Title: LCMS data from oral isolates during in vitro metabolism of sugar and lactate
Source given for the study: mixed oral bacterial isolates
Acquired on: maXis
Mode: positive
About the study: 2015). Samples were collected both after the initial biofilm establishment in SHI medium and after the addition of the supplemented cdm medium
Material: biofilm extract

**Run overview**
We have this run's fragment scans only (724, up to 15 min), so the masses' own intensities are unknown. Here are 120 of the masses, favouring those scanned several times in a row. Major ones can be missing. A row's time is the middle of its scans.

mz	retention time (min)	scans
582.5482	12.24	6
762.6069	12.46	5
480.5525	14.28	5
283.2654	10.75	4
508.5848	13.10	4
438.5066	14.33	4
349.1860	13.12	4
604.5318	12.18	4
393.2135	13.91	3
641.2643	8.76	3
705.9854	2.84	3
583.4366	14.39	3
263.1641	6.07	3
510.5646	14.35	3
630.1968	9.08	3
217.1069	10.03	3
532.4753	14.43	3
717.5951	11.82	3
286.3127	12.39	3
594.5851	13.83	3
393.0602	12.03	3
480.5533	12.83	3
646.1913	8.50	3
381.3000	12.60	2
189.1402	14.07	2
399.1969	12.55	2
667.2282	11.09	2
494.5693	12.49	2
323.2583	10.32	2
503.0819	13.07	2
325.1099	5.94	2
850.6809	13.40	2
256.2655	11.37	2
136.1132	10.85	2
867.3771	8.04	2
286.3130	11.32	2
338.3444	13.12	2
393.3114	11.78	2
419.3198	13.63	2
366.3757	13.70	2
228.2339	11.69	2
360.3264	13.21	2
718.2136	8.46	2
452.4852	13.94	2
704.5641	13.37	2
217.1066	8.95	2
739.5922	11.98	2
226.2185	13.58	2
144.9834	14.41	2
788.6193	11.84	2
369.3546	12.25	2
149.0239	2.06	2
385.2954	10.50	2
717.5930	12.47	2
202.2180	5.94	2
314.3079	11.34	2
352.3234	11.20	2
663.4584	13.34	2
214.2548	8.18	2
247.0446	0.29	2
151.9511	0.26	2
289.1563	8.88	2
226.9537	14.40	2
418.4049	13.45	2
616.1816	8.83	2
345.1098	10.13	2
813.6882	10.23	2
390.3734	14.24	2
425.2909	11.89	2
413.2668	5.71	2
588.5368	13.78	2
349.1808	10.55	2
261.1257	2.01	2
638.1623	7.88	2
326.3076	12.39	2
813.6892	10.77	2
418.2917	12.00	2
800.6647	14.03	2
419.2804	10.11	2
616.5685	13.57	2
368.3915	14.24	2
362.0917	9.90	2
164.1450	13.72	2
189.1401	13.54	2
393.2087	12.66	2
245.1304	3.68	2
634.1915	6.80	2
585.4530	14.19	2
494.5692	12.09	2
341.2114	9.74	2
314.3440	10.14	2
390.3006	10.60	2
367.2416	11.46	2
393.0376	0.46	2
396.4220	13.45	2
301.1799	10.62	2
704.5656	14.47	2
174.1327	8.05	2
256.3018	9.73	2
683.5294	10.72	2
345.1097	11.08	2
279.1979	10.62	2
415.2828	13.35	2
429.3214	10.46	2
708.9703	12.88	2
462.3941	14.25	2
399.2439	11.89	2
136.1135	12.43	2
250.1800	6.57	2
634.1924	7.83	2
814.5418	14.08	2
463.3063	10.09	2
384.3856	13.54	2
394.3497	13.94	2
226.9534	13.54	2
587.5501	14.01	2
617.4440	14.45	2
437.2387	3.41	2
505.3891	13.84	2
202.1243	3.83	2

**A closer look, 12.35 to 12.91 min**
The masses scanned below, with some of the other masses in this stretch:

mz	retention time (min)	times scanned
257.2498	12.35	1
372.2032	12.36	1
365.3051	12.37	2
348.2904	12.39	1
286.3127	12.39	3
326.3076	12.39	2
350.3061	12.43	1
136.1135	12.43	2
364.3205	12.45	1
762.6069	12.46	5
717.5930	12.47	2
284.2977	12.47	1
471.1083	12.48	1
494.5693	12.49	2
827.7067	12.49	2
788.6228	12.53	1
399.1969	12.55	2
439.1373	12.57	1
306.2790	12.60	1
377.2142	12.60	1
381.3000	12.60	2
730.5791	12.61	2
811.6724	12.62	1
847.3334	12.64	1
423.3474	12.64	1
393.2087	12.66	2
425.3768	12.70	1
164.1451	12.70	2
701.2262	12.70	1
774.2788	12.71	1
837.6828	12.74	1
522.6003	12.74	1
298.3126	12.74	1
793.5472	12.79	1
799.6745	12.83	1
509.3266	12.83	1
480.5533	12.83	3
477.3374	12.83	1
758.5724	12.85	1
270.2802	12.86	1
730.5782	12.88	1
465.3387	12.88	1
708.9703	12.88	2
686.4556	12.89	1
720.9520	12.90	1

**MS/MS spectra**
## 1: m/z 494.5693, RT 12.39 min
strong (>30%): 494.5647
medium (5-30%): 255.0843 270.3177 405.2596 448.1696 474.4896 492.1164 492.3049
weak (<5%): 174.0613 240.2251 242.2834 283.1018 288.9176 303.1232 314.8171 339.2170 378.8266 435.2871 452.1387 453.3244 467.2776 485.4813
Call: Tentative composition C34H72N+.

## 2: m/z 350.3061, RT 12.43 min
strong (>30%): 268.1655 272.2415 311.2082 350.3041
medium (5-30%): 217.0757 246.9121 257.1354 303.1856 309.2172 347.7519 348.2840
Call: Tentative composition C22H40NO2+. A better scan would help confirm this.

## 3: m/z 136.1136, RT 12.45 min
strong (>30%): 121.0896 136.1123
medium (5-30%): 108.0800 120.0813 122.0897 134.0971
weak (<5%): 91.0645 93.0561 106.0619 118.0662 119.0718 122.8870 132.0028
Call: Composition C9H14N+; not identified further.
Peak assignments:
  108.0800 C7H10N+ (loss of C2H4)
  120.0813 C8H10N+ (loss of CH4)
  136.1123 C9H14N+ precursor

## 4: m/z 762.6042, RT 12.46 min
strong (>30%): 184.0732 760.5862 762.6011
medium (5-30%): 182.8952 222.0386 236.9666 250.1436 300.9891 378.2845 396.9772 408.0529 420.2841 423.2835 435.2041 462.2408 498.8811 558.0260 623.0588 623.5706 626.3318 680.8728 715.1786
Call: Lipid: PC 34:0 (C42H84NO8P, [M+H]+).
Peak assignments:
  250.1436 C14H20NO3+
  420.2841 C21H43NO5P+
  423.2835 C21H44O6P+
  762.6011 C42H85NO8P+ precursor

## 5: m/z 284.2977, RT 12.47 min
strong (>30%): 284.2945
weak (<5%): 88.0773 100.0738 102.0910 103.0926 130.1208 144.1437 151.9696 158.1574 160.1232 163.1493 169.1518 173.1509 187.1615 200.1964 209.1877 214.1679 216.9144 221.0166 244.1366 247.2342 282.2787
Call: Tentative composition C18H38NO+. A better scan would help confirm this.

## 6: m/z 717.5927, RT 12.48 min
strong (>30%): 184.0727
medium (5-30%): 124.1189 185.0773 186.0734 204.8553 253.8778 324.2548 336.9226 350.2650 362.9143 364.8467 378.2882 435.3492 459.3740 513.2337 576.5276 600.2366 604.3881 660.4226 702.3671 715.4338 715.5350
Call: Fragments are those of a sphingomyelin. Mass fits SM 35:1;O2, C40H81N2O6P, as [M+H]+.
Peak assignments:
  184.0727 C5H15NO4P+
  324.2548 C19H34NO3+

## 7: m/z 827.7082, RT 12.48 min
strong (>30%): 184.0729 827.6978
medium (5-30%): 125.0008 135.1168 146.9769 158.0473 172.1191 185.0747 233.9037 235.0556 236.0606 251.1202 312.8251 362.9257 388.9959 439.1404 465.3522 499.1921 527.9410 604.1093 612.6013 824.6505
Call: Tentatively the lipid SM 43:2;O2 (C48H95N2O6P, [M+H]+).
Peak assignments:
  125.0008 C2H6O4P+
  135.1168 C10H15+
  184.0729 C5H15NO4P+
  612.6013 C42H78NO+
  827.6978 C48H96N2O6P+ precursor

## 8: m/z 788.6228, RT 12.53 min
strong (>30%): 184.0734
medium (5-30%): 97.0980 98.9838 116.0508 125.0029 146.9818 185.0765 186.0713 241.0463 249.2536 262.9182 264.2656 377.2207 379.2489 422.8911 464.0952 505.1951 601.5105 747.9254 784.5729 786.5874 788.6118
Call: Ion C44H87NO8P+, likely [M+H]+ of C44H86NO8P; structure open.
Peak assignments:
  98.9838 H4O4P+
  116.0508 C8H6N+
  264.2656 C18H34N+
  377.2207 C22H34O3P+
  379.2489 C22H35O5+
  788.6118 C44H87NO8P+ precursor

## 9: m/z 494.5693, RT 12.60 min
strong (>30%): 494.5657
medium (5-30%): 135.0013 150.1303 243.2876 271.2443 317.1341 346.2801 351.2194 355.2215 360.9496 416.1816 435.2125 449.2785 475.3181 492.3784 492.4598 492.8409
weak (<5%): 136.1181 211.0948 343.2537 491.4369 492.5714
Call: Tentative composition C34H72N+. A better scan would help confirm this.

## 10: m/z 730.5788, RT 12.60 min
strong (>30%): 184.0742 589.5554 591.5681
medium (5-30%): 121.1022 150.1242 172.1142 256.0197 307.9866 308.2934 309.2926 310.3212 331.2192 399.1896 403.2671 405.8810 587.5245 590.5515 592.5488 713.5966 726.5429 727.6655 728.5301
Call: Tentative composition C41H81NO7P+.
Peak assignments:
  121.1022 C9H13+
  308.2934 C20H38NO+
  589.5554 C39H73O3+ (loss of C2H8NO4P)
  590.5515 C38H72NO3+ (loss of C3H9O4P)

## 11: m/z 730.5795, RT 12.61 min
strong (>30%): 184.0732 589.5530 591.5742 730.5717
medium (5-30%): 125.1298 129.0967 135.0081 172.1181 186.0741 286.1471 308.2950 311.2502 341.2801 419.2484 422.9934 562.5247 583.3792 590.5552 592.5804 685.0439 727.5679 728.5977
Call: Tentative composition C41H81NO7P+.
Peak assignments:
  186.0741 C8H12NO4+
  308.2950 C20H38NO+
  341.2801 C24H37O+
  589.5530 C39H73O3+ (loss of C2H8NO4P)
  591.5742 C39H75O3+ (loss of C2H6NO4P)
  730.5717 C41H81NO7P+ precursor

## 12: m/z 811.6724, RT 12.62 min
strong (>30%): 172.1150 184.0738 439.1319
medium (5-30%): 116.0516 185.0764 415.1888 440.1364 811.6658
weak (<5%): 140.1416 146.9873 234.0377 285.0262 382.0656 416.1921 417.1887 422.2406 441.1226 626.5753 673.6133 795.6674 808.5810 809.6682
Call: sphingomyelin; SM 42:3;O2; C47H91N2O6P; [M+H]+.

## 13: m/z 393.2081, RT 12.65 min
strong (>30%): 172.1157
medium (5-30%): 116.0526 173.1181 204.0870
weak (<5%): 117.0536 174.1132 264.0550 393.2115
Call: Ion C18H37N2OS3+, likely [M+H]+ of C18H36N2OS3; structure open.
Peak assignments:
  116.0526 C5H10NS+
  172.1157 C9H18NS+
  204.0870 C9H18NS2+ (loss of C9H19NOS)
Structure candidates for C18H36N2OS3 [M+H]+, most likely first:
  CCCCN(CCCC)C(=O)SSC(=S)N(CCCC)CCCC (in silico): 19%
  something else: 81%

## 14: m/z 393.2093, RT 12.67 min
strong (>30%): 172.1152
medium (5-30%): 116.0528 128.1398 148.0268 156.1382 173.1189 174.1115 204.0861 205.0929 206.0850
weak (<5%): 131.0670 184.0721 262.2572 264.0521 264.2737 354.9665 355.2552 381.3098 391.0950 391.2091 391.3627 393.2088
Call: Ion C18H37N2OS3+, likely [M+H]+ of C18H36N2OS3; structure open.
Peak assignments:
  116.0528 C5H10NS+
  156.1382 C9H18NO+
  172.1152 C9H18NS+
  264.0521 C10H18NOS3+ (loss of C8H19N)
  393.2088 C18H37N2OS3+ precursor
Structure candidates for C18H36N2OS3 [M+H]+, most likely first:
  CCCCN(CCCC)C(=O)SSC(=S)N(CCCC)CCCC (in silico): 19%
  something else: 81%

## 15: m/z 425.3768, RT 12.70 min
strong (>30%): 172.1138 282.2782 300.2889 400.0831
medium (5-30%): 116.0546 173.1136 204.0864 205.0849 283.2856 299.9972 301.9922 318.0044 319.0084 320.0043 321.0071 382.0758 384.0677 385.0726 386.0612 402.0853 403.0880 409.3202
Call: Ion C25H49N2O3+, likely [M+H]+ of C25H48N2O3; structure open.

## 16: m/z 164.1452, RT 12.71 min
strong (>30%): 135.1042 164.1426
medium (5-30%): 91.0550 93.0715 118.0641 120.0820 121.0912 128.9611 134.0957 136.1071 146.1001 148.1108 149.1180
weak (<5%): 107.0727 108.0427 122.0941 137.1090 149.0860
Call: Ion C11H18N+, likely [M+H]+ of C11H17N; structure open.
Peak assignments:
  91.0550 C7H7+ (loss of C4H11N)
  93.0715 C7H9+ (loss of C4H9N)
  120.0820 C8H10N+ (loss of C3H8)
  134.0957 C9H12N+ (loss of C2H6)
  148.1108 C10H14N+ (loss of CH4)
  164.1426 C11H18N+ precursor

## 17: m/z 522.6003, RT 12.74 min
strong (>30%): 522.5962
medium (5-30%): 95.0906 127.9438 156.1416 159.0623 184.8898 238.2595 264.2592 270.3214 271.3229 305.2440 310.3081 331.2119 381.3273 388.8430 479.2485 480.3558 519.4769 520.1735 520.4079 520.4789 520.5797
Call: Tentative composition C36H76N+.

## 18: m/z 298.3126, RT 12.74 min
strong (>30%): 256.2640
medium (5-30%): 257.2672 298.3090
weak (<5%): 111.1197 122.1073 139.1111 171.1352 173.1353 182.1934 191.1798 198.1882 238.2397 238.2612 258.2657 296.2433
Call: Ion C19H40NO+, likely [M+H]+ of C19H39NO; structure open. Likely class: Fatty Acyls. A better scan would help confirm this.
Peak assignments:
  256.2640 C16H34NO+ (loss of C3H6)
  298.3090 C19H40NO+ precursor

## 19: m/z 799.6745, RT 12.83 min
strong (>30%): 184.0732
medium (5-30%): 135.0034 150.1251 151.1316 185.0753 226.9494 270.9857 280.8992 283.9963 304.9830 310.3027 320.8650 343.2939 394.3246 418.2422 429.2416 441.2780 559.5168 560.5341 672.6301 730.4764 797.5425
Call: sphingomyelin; SM 41:2;O2; C46H91N2O6P; [M+H]+.
Peak assignments:
  343.2939 C19H39N2O3+
  672.6301 C44H82NO3+

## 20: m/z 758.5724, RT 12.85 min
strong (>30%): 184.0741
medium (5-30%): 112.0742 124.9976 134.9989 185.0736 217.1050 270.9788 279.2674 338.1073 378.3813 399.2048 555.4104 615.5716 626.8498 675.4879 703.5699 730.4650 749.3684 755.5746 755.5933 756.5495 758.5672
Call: [M+H]+ of PC 34:2, C42H80NO8P (rule-based lipid annotation).
Peak assignments:
  112.0742 C6H10NO+
  217.1050 C10H17O5+
  279.2674 C19H35O+
  615.5716 C41H75O3+ (loss of CH6NO5P)
  675.4879 C37H72O8P+ (loss of C5H9N)
  703.5699 C40H80O7P+ (loss of C2HNO)
  758.5672 C42H81NO8P+ precursor

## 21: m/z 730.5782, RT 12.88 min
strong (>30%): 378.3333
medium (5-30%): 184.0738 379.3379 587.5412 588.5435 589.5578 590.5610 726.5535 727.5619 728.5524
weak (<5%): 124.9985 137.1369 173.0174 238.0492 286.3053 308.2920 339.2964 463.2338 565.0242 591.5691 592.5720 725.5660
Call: Tentative composition C41H81NO7P+.
Peak assignments:
  378.3333 C24H44NO2+
  587.5412 C39H71O3+
  588.5435 C35H75NO3P+ (loss of C6H6O4)
  589.5578 C39H73O3+ (loss of C2H8NO4P)
  591.5691 C39H75O3+ (loss of C2H6NO4P)

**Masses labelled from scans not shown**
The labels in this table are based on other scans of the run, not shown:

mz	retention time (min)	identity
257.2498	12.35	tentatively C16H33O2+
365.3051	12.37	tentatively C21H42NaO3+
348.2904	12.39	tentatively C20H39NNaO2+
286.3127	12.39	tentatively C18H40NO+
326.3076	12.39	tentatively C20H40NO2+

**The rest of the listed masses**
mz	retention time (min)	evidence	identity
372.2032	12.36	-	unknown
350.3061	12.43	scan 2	tentatively C22H40NO2+
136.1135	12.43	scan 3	C9H14N+
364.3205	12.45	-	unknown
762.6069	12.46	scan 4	PC 34:0, C42H84NO8P [M+H]+
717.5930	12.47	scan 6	SM 35:1;O2, C40H81N2O6P [M+H]+
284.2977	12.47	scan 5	tentatively C18H38NO+
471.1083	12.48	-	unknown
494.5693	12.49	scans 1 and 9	tentatively C34H72N+
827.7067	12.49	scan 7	tentatively SM 43:2;O2, C48H95N2O6P [M+H]+
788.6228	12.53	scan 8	probably C44H86NO8P [M+H]+
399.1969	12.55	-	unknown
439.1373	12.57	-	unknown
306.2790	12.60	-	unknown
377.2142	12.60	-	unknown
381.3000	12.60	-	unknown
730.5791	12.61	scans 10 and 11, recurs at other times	tentatively C41H81NO7P+ (perhaps background, or a peak's tail)
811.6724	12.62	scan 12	SM 42:3;O2, C47H91N2O6P [M+H]+
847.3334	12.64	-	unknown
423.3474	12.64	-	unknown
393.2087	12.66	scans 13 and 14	probably C18H36N2OS3 [M+H]+
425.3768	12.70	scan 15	probably C25H48N2O3 [M+H]+
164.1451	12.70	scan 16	probably C11H17N [M+H]+
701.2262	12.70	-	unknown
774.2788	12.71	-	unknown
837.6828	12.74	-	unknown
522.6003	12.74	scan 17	tentatively C36H76N+
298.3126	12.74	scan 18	probably C19H39NO [M+H]+
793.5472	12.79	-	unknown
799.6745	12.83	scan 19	SM 41:2;O2, C46H91N2O6P [M+H]+
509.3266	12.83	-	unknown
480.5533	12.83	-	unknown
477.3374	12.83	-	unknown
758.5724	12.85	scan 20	PC 34:2, C42H80NO8P [M+H]+
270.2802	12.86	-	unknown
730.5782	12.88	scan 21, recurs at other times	tentatively C41H81NO7P+ (perhaps background, or a peak's tail)
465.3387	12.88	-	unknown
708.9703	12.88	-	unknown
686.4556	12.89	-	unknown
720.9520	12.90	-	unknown